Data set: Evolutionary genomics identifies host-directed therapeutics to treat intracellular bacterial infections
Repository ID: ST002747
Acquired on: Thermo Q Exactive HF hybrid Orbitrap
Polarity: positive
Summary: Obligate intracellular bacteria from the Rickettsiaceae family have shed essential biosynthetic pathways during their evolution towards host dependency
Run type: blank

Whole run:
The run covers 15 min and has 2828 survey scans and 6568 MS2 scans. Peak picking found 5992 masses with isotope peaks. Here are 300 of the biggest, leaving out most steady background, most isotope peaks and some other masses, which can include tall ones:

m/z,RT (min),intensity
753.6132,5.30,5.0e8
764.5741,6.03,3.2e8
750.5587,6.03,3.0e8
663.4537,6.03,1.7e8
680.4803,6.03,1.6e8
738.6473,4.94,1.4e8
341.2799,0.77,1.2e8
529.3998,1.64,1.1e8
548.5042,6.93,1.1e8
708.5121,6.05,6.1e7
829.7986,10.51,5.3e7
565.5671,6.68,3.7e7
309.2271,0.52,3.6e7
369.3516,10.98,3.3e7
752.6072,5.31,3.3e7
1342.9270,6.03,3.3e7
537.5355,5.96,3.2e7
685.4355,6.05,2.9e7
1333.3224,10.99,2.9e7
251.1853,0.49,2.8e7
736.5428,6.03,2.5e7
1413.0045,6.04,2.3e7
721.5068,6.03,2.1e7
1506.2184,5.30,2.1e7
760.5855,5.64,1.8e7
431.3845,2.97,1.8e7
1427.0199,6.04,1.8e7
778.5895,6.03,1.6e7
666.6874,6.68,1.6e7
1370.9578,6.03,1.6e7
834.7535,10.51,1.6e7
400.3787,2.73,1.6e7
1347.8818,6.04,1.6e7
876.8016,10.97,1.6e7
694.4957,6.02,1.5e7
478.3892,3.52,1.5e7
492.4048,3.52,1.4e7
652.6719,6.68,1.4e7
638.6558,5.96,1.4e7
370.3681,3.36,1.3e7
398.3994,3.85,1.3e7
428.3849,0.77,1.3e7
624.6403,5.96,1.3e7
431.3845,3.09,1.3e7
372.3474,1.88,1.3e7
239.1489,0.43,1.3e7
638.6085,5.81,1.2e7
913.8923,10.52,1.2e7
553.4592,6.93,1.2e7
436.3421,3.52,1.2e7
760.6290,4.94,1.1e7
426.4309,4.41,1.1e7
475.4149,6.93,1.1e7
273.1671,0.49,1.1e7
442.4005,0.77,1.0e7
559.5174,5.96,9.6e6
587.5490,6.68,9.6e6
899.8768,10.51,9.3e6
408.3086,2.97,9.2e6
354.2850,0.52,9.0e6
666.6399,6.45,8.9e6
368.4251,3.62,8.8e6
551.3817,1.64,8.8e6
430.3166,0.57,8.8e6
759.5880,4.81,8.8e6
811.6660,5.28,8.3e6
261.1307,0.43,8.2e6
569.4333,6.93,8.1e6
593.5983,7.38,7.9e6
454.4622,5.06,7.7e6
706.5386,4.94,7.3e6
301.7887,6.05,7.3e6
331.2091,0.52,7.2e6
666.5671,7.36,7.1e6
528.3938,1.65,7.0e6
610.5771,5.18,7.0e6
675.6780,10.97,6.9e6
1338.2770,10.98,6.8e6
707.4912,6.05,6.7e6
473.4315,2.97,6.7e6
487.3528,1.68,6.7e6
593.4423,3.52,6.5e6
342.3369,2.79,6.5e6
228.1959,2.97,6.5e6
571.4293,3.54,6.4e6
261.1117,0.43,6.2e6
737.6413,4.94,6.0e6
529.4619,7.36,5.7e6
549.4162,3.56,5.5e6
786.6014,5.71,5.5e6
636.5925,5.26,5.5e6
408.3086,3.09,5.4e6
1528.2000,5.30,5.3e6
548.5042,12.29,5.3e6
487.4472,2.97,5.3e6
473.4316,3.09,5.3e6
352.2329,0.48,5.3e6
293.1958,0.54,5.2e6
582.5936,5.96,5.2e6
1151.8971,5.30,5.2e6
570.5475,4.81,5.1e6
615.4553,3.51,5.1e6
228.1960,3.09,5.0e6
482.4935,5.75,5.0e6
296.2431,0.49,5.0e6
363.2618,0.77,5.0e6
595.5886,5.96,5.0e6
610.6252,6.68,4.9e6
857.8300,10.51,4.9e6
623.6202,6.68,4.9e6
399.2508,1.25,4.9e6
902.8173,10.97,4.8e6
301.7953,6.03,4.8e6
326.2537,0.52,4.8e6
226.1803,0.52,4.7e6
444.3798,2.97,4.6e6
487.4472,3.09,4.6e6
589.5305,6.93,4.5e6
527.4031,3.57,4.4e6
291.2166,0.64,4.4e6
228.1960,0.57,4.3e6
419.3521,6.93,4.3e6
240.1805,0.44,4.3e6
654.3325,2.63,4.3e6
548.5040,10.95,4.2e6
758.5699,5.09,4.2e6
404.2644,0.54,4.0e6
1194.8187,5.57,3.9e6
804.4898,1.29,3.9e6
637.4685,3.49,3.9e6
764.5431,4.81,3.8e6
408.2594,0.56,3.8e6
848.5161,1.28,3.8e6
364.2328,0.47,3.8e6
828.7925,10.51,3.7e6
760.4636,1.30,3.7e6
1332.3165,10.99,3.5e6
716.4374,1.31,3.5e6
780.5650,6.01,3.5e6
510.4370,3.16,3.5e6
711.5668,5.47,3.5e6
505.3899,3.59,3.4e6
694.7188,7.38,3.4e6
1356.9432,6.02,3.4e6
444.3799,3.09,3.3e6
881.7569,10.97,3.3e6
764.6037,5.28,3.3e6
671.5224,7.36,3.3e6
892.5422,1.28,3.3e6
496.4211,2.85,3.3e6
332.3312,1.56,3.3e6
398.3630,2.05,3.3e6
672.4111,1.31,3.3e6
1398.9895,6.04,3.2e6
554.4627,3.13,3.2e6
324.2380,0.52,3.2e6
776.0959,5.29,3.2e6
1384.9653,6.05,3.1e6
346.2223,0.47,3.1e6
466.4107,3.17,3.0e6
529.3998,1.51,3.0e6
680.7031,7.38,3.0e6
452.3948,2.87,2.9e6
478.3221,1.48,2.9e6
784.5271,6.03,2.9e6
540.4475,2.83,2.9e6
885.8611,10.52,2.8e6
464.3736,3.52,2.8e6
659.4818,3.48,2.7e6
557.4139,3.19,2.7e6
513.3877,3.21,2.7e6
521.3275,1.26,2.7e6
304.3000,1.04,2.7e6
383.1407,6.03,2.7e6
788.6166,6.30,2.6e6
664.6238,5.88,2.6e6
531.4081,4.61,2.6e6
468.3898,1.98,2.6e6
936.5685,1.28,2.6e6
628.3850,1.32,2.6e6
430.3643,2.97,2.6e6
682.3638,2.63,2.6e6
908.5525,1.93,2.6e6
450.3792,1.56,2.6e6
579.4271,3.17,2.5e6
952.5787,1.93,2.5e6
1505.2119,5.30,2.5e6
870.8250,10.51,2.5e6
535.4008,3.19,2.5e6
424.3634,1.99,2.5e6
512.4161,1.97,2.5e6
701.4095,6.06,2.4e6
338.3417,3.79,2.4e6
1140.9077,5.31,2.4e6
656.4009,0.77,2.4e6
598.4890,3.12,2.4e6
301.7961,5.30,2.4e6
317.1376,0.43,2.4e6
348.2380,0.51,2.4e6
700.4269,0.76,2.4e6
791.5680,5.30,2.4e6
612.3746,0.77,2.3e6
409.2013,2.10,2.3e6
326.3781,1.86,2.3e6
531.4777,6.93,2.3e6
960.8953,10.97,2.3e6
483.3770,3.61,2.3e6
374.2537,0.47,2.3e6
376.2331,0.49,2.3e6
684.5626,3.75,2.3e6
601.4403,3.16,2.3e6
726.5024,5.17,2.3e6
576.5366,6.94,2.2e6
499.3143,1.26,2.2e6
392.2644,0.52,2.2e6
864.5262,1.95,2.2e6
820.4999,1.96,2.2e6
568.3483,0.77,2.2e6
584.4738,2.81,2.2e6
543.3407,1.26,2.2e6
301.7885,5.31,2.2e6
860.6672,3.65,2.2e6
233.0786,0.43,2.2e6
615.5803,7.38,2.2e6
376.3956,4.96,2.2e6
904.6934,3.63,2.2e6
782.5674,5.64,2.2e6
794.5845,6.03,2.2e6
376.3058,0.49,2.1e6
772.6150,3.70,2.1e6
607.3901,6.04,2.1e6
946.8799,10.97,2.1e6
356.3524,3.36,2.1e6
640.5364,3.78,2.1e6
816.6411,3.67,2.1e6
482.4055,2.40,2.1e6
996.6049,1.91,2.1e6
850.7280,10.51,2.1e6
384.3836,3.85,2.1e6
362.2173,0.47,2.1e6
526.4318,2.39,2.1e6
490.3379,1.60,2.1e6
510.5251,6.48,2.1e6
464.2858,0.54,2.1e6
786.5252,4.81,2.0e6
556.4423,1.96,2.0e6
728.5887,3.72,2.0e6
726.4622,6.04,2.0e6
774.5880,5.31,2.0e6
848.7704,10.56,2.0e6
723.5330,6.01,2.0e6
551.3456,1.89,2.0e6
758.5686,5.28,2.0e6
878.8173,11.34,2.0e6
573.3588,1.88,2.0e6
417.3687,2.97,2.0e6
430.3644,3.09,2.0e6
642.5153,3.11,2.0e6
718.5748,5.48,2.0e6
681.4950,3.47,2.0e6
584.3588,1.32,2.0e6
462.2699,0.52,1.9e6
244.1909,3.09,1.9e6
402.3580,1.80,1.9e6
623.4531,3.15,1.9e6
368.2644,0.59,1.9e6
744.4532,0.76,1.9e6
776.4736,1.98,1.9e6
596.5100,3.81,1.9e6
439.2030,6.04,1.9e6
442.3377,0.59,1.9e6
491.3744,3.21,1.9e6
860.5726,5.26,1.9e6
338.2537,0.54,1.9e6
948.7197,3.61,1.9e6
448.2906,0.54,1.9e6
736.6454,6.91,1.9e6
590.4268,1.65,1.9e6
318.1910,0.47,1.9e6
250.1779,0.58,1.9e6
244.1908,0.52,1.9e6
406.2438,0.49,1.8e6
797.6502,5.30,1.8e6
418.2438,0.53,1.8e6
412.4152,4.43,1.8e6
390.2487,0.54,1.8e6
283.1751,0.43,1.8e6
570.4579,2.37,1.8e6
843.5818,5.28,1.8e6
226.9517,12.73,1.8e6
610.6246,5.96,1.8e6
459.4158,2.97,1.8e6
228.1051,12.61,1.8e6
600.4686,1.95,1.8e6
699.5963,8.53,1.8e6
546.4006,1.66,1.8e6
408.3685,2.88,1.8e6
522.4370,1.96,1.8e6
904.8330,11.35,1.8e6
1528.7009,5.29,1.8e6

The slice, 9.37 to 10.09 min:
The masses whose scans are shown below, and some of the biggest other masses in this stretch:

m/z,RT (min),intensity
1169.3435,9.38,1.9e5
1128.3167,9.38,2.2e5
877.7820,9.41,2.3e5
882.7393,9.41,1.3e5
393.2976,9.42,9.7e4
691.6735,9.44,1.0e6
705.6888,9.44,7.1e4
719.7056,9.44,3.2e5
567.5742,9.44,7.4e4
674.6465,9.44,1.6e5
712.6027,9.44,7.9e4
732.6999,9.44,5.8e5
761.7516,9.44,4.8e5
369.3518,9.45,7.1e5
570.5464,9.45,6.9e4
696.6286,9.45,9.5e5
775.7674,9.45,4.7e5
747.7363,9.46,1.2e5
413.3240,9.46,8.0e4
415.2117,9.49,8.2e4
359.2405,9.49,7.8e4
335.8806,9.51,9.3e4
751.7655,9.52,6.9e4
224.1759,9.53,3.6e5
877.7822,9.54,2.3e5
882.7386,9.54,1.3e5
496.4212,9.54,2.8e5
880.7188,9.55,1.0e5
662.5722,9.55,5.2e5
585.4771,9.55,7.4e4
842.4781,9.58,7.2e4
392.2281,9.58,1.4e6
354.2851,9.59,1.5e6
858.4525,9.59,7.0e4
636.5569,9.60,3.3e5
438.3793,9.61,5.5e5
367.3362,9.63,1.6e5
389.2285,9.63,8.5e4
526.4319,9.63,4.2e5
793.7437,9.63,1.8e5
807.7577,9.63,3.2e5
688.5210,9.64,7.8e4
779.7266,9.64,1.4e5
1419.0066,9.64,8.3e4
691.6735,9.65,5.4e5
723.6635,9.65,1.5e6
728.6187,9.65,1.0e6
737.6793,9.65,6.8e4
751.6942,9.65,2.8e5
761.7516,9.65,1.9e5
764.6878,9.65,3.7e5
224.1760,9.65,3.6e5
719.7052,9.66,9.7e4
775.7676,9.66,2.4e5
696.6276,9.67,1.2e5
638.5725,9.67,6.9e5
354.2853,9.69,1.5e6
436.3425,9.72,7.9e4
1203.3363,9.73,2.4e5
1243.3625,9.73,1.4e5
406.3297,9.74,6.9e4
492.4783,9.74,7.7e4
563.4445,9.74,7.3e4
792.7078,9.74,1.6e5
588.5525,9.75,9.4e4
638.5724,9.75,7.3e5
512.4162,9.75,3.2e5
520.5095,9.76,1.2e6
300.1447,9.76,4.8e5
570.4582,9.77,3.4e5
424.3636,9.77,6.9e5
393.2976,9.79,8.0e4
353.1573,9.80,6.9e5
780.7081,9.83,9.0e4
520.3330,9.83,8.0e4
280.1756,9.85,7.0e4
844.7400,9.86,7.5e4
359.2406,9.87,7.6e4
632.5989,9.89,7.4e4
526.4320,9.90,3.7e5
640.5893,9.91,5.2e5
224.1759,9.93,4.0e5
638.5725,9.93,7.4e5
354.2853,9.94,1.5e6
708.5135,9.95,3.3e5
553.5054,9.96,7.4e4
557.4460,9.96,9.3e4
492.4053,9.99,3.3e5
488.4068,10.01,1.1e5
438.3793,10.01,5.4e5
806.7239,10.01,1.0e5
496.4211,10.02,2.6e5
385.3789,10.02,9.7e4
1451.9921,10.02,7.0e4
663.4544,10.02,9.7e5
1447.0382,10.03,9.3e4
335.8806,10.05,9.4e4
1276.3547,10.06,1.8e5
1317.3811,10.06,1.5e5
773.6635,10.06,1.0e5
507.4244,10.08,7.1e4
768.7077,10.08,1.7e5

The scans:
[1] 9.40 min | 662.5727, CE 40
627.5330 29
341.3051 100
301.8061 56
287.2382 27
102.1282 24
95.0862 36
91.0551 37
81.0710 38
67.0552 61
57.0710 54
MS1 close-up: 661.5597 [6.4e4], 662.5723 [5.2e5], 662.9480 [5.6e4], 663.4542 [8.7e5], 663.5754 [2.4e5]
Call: Ion formula C41H76NO5+; adduct and structure open. This scan alone may not settle the call.
Annotated peaks:
287.2382: C20H31O+
95.0862: C7H11+
91.0551: C7H7+
81.0710: C6H9+
67.0552: C5H7+
57.0710: C4H9+

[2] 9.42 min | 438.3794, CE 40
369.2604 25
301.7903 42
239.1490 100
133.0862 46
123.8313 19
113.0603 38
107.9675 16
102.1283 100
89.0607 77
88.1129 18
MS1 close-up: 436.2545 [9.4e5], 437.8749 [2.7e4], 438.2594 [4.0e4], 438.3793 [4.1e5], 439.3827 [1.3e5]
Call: Ion formula C23H52NO6+; adduct and structure open. Class: Organooxygen compounds.
Annotated peaks:
113.0603: C6H9O2+

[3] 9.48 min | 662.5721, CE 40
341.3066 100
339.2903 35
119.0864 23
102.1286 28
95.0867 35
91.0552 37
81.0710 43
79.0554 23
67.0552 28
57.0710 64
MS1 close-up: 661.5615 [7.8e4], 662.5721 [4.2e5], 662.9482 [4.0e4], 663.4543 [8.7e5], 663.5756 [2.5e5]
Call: Ion formula C41H76NO5+; adduct and structure open. Class: Glycerolipids.
Annotated peaks:
341.3066: C21H41O3+
119.0864: C9H11+
95.0867: C7H11+
91.0552: C7H7+
81.0710: C6H9+
79.0554: C6H7+
67.0552: C5H7+
57.0710: C4H9+

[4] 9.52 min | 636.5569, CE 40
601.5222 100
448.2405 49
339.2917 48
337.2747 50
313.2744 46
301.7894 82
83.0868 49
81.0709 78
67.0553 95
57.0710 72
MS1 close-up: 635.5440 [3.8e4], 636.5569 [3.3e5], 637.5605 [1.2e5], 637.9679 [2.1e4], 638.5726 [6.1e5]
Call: [M+NH4]+ of DG 36:3, C39H70O5 (rule-based lipid annotation).
Annotated peaks:
601.5222: C39H69O4+ loss of H2O + NH3
339.2917: C21H39O3+
83.0868: C6H11+
81.0709: C6H9+
67.0553: C5H7+
57.0710: C4H9+

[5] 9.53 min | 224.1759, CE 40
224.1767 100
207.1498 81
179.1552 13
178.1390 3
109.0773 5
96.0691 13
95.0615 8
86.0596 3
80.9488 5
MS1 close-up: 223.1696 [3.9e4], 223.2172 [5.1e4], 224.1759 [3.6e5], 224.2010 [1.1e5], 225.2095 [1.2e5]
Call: Ion formula C12H22N3O+; adduct and structure open.
Annotated peaks:
224.1767: C12H22N3O+ precursor
207.1498: C12H19N2O+ loss of NH3
179.1552: C11H19N2+ loss of CH3NO
109.0773: C6H9N2+
95.0615: C5H7N2+

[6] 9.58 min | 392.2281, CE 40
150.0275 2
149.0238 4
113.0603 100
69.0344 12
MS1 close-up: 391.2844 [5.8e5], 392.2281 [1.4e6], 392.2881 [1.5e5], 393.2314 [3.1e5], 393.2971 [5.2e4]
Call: Ion C18H34NO8+, likely [M+NH4]+ of C18H30O8; structure open.
Chance of each structure for C18H30O8 [M+NH4]+:
C=C(C)C(=O)OCCOCCOCCOCCOCCOC(=O)C(=C)C (0.53)
something else (0.47)
Annotated peaks:
149.0238: C8H5O3+
113.0603: C6H9O2+
69.0344: C4H5O+

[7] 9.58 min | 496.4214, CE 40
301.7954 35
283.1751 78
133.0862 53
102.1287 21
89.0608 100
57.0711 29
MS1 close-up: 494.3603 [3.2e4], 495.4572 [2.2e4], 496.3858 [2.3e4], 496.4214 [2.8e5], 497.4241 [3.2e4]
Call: Ion formula C26H58NO7+; adduct and structure open.
Annotated peaks:
57.0711: C4H9+

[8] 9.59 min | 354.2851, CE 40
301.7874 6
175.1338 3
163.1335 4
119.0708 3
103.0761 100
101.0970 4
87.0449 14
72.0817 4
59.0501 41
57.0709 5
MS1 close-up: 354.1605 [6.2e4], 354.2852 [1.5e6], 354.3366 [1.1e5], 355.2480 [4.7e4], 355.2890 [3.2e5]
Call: Ion C17H40NO6+, likely [M+NH4]+ of C17H36O6; structure open. Class: Organooxygen compounds.
Chance of each structure for C17H36O6 [M+NH4]+:
CCCCOCCOCCOCOCCOCCOCCCC (0.38)
something else (0.62)
Annotated peaks:
103.0761: C5H11O2+
87.0449: C4H7O2+
59.0501: C3H7O+
57.0709: C4H9+

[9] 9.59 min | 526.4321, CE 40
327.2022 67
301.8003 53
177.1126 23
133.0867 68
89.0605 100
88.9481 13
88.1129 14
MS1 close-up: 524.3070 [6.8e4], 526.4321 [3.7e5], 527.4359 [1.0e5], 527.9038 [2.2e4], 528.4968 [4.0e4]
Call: Ion C27H60NO8+, likely [M+NH4]+ of C27H56O8; structure open. Class: Organooxygen compounds.
Chance of each structure for C27H56O8 [M+NH4]+:
CCCCCCCCCCCCCOCCOCCOCCOCCOCCOCCOCCO (0.19)
CCCCCCCCCCCC(C)OCCOCCOCCOCCOCCOCCOCCO (in silico) (0.10)
something else (0.71)

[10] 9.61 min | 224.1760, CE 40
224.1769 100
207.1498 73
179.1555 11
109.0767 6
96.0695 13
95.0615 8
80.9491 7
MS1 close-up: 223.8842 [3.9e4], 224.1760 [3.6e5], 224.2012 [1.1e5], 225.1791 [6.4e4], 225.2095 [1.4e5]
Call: Ion formula C12H22N3O+; adduct and structure open.
Annotated peaks:
224.1769: C12H22N3O+ precursor
207.1498: C12H19N2O+ loss of NH3
179.1555: C11H19N2+ loss of CH3NO
109.0767: C6H9N2+
95.0615: C5H7N2+

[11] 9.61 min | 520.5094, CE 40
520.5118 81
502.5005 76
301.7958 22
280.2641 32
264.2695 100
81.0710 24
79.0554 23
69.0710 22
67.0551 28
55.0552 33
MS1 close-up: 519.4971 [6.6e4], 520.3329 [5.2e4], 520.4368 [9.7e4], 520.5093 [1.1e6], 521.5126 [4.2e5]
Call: Ion formula C34H66NO2+; adduct and structure open.
Annotated peaks:
520.5118: C34H66NO2+ precursor
502.5005: C34H64NO+ loss of H2O
264.2695: C18H34N+
81.0710: C6H9+
79.0554: C6H7+
69.0710: C5H9+
67.0551: C5H7+
55.0552: C4H7+

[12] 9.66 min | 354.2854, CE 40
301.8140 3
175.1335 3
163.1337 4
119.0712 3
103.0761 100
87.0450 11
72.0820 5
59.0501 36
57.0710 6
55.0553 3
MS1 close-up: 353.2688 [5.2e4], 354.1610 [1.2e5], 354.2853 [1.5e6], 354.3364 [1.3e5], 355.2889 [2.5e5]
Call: Ion C17H40NO6+, likely [M+NH4]+ of C17H36O6; structure open. Class: Organooxygen compounds.
Chance of each structure for C17H36O6 [M+NH4]+:
CCCCOCCOCCOCOCCOCCOCCCC (0.38)
something else (0.62)
Annotated peaks:
103.0761: C5H11O2+
87.0450: C4H7O2+
59.0501: C3H7O+
57.0710: C4H9+

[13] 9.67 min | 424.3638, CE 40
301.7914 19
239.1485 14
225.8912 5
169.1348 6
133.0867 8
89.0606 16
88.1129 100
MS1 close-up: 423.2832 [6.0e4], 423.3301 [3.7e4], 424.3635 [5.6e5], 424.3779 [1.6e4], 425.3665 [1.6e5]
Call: Ion formula C22H50NO6+; adduct and structure open. Class: Organooxygen compounds.

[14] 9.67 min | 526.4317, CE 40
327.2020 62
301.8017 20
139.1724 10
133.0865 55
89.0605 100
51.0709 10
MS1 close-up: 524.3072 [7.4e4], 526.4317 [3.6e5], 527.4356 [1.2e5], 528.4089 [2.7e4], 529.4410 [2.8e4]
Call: Ion C27H60NO8+, likely [M+NH4]+ of C27H56O8; structure open. Class: Organooxygen compounds.
Chance of each structure for C27H56O8 [M+NH4]+:
CCCCCCCCCCCCCOCCOCCOCCOCCOCCOCCOCCO (0.19)
CCCCCCCCCCCC(C)OCCOCCOCCOCCOCCOCCOCCO (in silico) (0.10)
something else (0.71)

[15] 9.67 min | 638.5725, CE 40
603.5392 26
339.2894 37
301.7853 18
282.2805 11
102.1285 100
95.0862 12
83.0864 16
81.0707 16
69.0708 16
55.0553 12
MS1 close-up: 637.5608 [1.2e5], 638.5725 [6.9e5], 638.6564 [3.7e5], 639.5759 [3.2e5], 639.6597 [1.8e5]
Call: Ion formula C39H76NO5+; adduct and structure open. Class: Glycerolipids.
Annotated peaks:
603.5392: C39H71O4+ loss of H2O + NH3
282.2805: C18H36NO+
95.0862: C7H11+
83.0864: C6H11+
81.0707: C6H9+
69.0708: C5H9+
55.0553: C4H7+

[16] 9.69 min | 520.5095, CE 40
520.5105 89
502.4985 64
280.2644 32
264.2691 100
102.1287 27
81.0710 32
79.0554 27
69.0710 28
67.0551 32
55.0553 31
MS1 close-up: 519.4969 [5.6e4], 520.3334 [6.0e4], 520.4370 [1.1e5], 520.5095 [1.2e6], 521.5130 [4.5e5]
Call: Ion formula C34H66NO2+; adduct and structure open.
Annotated peaks:
520.5105: C34H66NO2+ precursor
280.2644: C18H34NO+
102.1287: C6H16N+
81.0710: C6H9+
79.0554: C6H7+
69.0710: C5H9+
67.0551: C5H7+
55.0553: C4H7+

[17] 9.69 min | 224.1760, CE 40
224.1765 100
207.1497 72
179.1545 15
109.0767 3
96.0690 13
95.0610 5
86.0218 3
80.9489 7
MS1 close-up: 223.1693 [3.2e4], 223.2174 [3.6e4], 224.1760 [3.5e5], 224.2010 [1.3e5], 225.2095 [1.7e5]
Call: Ion formula C12H22N3O+; adduct and structure open.
Annotated peaks:
224.1765: C12H22N3O+ precursor
207.1497: C12H19N2O+ loss of NH3
179.1545: C11H19N2+ loss of CH3NO
109.0767: C6H9N2+
95.0610: C5H7N2+

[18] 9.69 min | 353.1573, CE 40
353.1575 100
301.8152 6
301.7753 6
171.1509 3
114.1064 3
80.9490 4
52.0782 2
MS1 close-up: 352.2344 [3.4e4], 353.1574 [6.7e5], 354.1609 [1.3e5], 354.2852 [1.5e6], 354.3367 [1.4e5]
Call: Ion formula C16H26NaO7+; adduct and structure open. Another ion of the same compound would help confirm this.

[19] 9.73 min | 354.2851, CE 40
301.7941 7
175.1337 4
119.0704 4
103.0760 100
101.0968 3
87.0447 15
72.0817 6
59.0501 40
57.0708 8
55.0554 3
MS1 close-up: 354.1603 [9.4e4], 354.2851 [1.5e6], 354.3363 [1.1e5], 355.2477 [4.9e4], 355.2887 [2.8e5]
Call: Ion C17H40NO6+, likely [M+NH4]+ of C17H36O6; structure open. Class: Organooxygen compounds.
Chance of each structure for C17H36O6 [M+NH4]+:
CCCCOCCOCCOCOCCOCCOCCCC (0.38)
something else (0.62)
Annotated peaks:
175.1337: C9H19O3+
119.0704: C5H11O3+
103.0760: C5H11O2+
87.0447: C4H7O2+
59.0501: C3H7O+
57.0708: C4H9+

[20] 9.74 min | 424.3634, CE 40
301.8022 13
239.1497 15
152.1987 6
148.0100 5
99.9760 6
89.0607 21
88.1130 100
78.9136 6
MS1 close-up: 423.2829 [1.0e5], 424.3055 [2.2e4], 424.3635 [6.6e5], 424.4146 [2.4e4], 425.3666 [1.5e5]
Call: Ion formula C22H50NO6+; adduct and structure open.
Annotated peaks:
239.1497: C10H23O6+

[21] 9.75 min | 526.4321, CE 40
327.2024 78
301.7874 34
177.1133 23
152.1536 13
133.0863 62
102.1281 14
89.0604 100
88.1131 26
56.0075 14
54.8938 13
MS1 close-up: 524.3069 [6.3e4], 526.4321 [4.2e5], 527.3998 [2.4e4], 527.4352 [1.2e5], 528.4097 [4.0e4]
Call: Ion formula C27H60NO8+; adduct and structure open. Class: Organooxygen compounds.

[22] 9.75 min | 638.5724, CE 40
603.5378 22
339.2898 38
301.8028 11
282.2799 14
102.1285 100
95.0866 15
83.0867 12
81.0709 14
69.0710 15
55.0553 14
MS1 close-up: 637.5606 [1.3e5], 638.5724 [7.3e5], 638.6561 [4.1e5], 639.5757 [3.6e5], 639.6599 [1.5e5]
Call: Ion formula C39H76NO5+; adduct and structure open. Class: Glycerolipids.
Annotated peaks:
603.5378: C39H71O4+ loss of H2O + NH3
95.0866: C7H11+
83.0867: C6H11+
81.0709: C6H9+
69.0710: C5H9+
55.0553: C4H7+

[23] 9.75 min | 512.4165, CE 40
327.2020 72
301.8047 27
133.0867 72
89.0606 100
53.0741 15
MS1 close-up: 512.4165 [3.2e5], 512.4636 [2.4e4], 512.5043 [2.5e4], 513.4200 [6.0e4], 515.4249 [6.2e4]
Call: Ion C26H58NO8+, likely [M+NH4]+ of C26H54O8; structure open. Class: Organooxygen compounds.
Chance of each structure for C26H54O8 [M+NH4]+:
Dodecylheptaglycol, CCCCCCCCCCCCOCCOCCOCCOCCOCCOCCOCCO (0.48)
something else (0.52)
Annotated peaks:
133.0867: C6H13O3+
89.0606: C4H9O2+

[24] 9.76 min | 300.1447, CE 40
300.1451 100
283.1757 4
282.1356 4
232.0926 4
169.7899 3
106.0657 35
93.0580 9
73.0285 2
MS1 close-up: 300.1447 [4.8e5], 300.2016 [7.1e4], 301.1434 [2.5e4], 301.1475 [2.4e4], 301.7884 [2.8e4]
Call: Formula C14H21NO6 ([M+H]+), rings plus double bonds: 5. No structure assigned.
Annotated peaks:
300.1451: C14H22NO6+ precursor
282.1356: C14H20NO5+ loss of H2O
106.0657: C7H8N+
93.0580: C6H7N+•
73.0285: C3H5O2+

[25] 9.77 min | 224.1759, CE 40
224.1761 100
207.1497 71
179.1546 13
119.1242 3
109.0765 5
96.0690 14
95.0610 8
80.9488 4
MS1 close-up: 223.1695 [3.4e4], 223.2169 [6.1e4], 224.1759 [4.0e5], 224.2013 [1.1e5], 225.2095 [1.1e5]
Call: Ion formula C12H22N3O+; adduct and structure open.
Annotated peaks:
224.1761: C12H22N3O+ precursor
207.1497: C12H19N2O+ loss of NH3
179.1546: C11H19N2+ loss of CH3NO
109.0765: C6H9N2+
95.0610: C5H7N2+

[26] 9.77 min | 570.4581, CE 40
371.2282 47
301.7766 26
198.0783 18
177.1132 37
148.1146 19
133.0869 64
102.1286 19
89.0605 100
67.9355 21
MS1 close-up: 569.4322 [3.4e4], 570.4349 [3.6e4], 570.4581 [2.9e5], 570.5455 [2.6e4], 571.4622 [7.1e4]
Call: Ion C29H64NO9+, likely [M+NH4]+ of C29H60O9; structure open. Class: Organooxygen compounds.
Chance of each structure for C29H60O9 [M+NH4]+:
CCCCCCCCCCCC(C)OCCOCCOCCOCCOCCOCCOCCOCCO (0.26)
CCCCCCCCCCCCCOCCOCCOCCOCCOCCOCCOCCOCCO (0.14)
CCCCCCCCCCC(CC)OCCOCCOCCOCCOCCOCCOCCOCCO (in silico) (0.04)
CCCCCCC(CCCCCC)OCCOCCOCCOCCOCCOCCOCCOCCO (in silico) (0.03)
something else (0.53)
Annotated peaks:
198.0783: C9H12NO4+
177.1132: C8H17O4+
133.0869: C6H13O3+
89.0605: C4H9O2+

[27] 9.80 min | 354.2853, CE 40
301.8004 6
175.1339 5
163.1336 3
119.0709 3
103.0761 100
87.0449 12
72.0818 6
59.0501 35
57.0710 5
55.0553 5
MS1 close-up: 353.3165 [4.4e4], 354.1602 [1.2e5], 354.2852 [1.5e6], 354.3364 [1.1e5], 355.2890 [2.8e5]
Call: Ion C17H40NO6+, likely [M+NH4]+ of C17H36O6; structure open. Class: Organooxygen compounds.
Chance of each structure for C17H36O6 [M+NH4]+:
CCCCOCCOCCOCOCCOCCOCCCC (0.38)
something else (0.62)
Annotated peaks:
175.1339: C9H19O3+
103.0761: C5H11O2+
87.0449: C4H7O2+
59.0501: C3H7O+
57.0710: C4H9+
55.0553: C4H7+

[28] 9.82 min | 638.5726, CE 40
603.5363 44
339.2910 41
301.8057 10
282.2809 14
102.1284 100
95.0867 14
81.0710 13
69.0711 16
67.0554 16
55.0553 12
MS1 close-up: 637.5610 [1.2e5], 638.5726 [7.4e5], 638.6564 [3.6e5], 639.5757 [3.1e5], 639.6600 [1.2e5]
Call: Ion formula C39H76NO5+; adduct and structure open. Class: Glycerolipids.
Annotated peaks:
339.2910: C21H39O3+
282.2809: C18H36NO+
95.0867: C7H11+
81.0710: C6H9+
69.0711: C5H9+
67.0554: C5H7+
55.0553: C4H7+

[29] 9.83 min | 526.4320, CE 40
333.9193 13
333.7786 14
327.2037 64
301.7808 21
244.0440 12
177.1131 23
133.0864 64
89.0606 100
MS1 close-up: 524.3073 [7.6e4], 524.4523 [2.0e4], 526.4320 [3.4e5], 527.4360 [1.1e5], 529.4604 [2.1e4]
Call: Ion C27H60NO8+, likely [M+NH4]+ of C27H56O8; structure open. Class: Organooxygen compounds.
Chance of each structure for C27H56O8 [M+NH4]+:
CCCCCCCCCCCCCOCCOCCOCCOCCOCCOCCOCCO (0.19)
CCCCCCCCCCCC(C)OCCOCCOCCOCCOCCOCCOCCO (in silico) (0.10)
something else (0.71)
Annotated peaks:
327.2037: C14H31O8+

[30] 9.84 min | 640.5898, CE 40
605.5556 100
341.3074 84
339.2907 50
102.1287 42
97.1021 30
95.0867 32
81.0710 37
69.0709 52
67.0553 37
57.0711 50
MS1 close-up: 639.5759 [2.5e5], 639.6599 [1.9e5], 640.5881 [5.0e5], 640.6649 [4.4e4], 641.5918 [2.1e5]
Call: Ion formula C39H78NO5+; adduct and structure open. Class: Glycerolipids.
Annotated peaks:
605.5556: C39H73O4+ loss of H2O + NH3
341.3074: C21H41O3+
339.2907: C21H39O3+
97.1021: C7H13+
95.0867: C7H11+
81.0710: C6H9+
69.0709: C5H9+
67.0553: C5H7+
57.0711: C4H9+

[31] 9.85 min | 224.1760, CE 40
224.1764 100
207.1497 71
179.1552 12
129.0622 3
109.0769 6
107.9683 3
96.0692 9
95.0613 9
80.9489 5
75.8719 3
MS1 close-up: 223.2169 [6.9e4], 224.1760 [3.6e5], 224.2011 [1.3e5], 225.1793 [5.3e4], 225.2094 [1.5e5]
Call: Ion formula C12H22N3O+; adduct and structure open.
Annotated peaks:
224.1764: C12H22N3O+ precursor
207.1497: C12H19N2O+ loss of NH3
179.1552: C11H19N2+ loss of CH3NO
109.0769: C6H9N2+
95.0613: C5H7N2+

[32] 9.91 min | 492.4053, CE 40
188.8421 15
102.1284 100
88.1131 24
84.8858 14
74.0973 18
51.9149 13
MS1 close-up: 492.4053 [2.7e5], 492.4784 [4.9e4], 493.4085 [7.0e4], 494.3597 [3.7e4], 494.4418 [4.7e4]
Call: Tentative composition C30H54NO4+.

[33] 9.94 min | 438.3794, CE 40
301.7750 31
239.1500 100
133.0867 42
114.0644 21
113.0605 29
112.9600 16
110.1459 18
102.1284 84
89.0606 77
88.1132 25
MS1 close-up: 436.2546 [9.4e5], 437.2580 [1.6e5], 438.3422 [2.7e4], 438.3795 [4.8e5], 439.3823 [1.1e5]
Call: Tentative composition C23H52NO6+.
Annotated peaks:
239.1500: C10H23O6+
113.0605: C6H9O2+

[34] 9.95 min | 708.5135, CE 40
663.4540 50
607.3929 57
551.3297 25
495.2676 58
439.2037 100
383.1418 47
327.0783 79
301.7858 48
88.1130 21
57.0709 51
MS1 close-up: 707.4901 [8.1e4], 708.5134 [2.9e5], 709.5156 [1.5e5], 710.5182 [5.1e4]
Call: By mass alone: 88.1130 C5H14N+.

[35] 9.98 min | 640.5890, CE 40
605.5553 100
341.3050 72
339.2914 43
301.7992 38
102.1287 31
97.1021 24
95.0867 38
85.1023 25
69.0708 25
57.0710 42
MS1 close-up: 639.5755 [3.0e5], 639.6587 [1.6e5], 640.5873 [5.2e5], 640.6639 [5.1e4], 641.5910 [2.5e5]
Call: Tentative composition C39H78NO5+.
Annotated peaks:
605.5553: C39H73O4+ loss of H2O + NH3
339.2914: C21H39O3+
97.1021: C7H13+
95.0867: C7H11+
85.1023: C6H13+
69.0708: C5H9+
57.0710: C4H9+

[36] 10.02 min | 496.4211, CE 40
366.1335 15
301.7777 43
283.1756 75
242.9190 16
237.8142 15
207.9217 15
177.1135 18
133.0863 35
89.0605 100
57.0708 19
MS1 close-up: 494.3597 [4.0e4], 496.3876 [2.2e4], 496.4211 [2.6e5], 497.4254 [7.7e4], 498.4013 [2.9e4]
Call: Ion C26H58NO7+, likely [M+NH4]+ of C26H54O7; structure open.

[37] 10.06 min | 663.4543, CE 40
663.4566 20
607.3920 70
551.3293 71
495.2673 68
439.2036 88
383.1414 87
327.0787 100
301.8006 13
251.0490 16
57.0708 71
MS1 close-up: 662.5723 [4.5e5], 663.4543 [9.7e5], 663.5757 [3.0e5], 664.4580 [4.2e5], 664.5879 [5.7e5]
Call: Unassigned.

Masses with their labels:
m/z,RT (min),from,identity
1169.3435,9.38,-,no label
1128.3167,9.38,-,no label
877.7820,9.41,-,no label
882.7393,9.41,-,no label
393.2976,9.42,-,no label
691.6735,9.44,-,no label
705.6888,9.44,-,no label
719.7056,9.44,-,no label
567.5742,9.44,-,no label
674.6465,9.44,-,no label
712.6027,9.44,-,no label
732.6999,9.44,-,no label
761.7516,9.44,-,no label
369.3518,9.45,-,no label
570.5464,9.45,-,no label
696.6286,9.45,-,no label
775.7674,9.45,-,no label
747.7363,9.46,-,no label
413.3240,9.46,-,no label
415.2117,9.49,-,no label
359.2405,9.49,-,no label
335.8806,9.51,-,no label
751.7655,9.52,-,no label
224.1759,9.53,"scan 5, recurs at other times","C12H22N3O+ (perhaps background, or a peak's tail)"
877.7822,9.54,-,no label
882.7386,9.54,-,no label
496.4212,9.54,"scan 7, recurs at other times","C26H58NO7+ (perhaps background, or a peak's tail)"
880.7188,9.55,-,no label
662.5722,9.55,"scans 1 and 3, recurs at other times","probably C41H76NO5+ (perhaps background, or a peak's tail)"
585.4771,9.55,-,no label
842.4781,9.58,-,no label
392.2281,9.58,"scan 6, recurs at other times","probably C18H30O8 [M+NH4]+ (perhaps background, or a peak's tail)"
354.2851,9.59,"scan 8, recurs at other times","probably C17H36O6 [M+NH4]+ (perhaps background, or a peak's tail)"
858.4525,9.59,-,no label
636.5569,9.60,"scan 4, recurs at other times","DG 36:3, C39H70O5 [M+NH4]+ (perhaps background, or a peak's tail)"
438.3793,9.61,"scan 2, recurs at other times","C23H52NO6+ (perhaps background, or a peak's tail)"
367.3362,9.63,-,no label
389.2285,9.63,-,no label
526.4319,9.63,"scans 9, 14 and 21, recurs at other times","probably C27H56O8 [M+NH4]+ (perhaps background, or a peak's tail)"
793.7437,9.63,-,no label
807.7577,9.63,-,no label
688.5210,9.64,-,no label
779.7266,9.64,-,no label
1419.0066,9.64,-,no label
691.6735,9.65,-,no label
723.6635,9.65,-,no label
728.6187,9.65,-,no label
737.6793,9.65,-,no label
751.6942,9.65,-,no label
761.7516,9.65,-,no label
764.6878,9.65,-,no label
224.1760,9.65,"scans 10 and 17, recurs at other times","C12H22N3O+ (perhaps background, or a peak's tail)"
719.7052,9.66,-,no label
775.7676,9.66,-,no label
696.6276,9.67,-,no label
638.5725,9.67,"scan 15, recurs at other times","C39H76NO5+ (perhaps background, or a peak's tail)"
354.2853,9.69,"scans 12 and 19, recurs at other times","probably C17H36O6 [M+NH4]+ (perhaps background, or a peak's tail)"
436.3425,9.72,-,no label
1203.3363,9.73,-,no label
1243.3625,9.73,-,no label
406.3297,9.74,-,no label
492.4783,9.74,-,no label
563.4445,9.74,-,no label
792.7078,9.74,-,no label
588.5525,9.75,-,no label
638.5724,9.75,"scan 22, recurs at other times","C39H76NO5+ (perhaps background, or a peak's tail)"
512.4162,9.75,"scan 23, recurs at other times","probably C26H54O8 [M+NH4]+ (perhaps background, or a peak's tail)"
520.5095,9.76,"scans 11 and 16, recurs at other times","C34H66NO2+ (perhaps background, or a peak's tail)"
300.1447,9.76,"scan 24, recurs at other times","probably C14H21NO6 [M+H]+ (perhaps background, or a peak's tail)"
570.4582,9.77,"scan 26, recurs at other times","probably C29H60O9 [M+NH4]+ (perhaps background, or a peak's tail)"
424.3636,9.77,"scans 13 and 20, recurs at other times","C22H50NO6+ (perhaps background, or a peak's tail)"
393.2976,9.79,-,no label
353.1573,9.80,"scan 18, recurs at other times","probably C16H26NaO7+ (perhaps background, or a peak's tail)"
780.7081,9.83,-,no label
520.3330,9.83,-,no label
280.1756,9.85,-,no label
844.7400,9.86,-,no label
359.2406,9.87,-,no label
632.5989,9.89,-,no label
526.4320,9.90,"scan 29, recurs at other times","probably C27H56O8 [M+NH4]+ (perhaps background, or a peak's tail)"
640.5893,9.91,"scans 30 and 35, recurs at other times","C39H78NO5+ (perhaps background, or a peak's tail)"
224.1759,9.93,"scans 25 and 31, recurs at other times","C12H22N3O+ (perhaps background, or a peak's tail)"
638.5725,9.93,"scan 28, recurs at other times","C39H76NO5+ (perhaps background, or a peak's tail)"
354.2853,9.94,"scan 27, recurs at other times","probably C17H36O6 [M+NH4]+ (perhaps background, or a peak's tail)"
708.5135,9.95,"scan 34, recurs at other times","no label (perhaps background, or a peak's tail)"
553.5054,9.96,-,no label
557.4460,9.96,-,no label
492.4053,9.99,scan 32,tentatively C30H54NO4+
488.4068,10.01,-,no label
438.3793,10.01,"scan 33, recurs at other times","tentatively C23H52NO6+ (perhaps background, or a peak's tail)"
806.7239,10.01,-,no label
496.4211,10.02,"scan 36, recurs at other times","probably C26H54O7 [M+NH4]+ (perhaps background, or a peak's tail)"
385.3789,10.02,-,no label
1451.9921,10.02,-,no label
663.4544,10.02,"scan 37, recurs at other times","no label (perhaps background, or a peak's tail)"
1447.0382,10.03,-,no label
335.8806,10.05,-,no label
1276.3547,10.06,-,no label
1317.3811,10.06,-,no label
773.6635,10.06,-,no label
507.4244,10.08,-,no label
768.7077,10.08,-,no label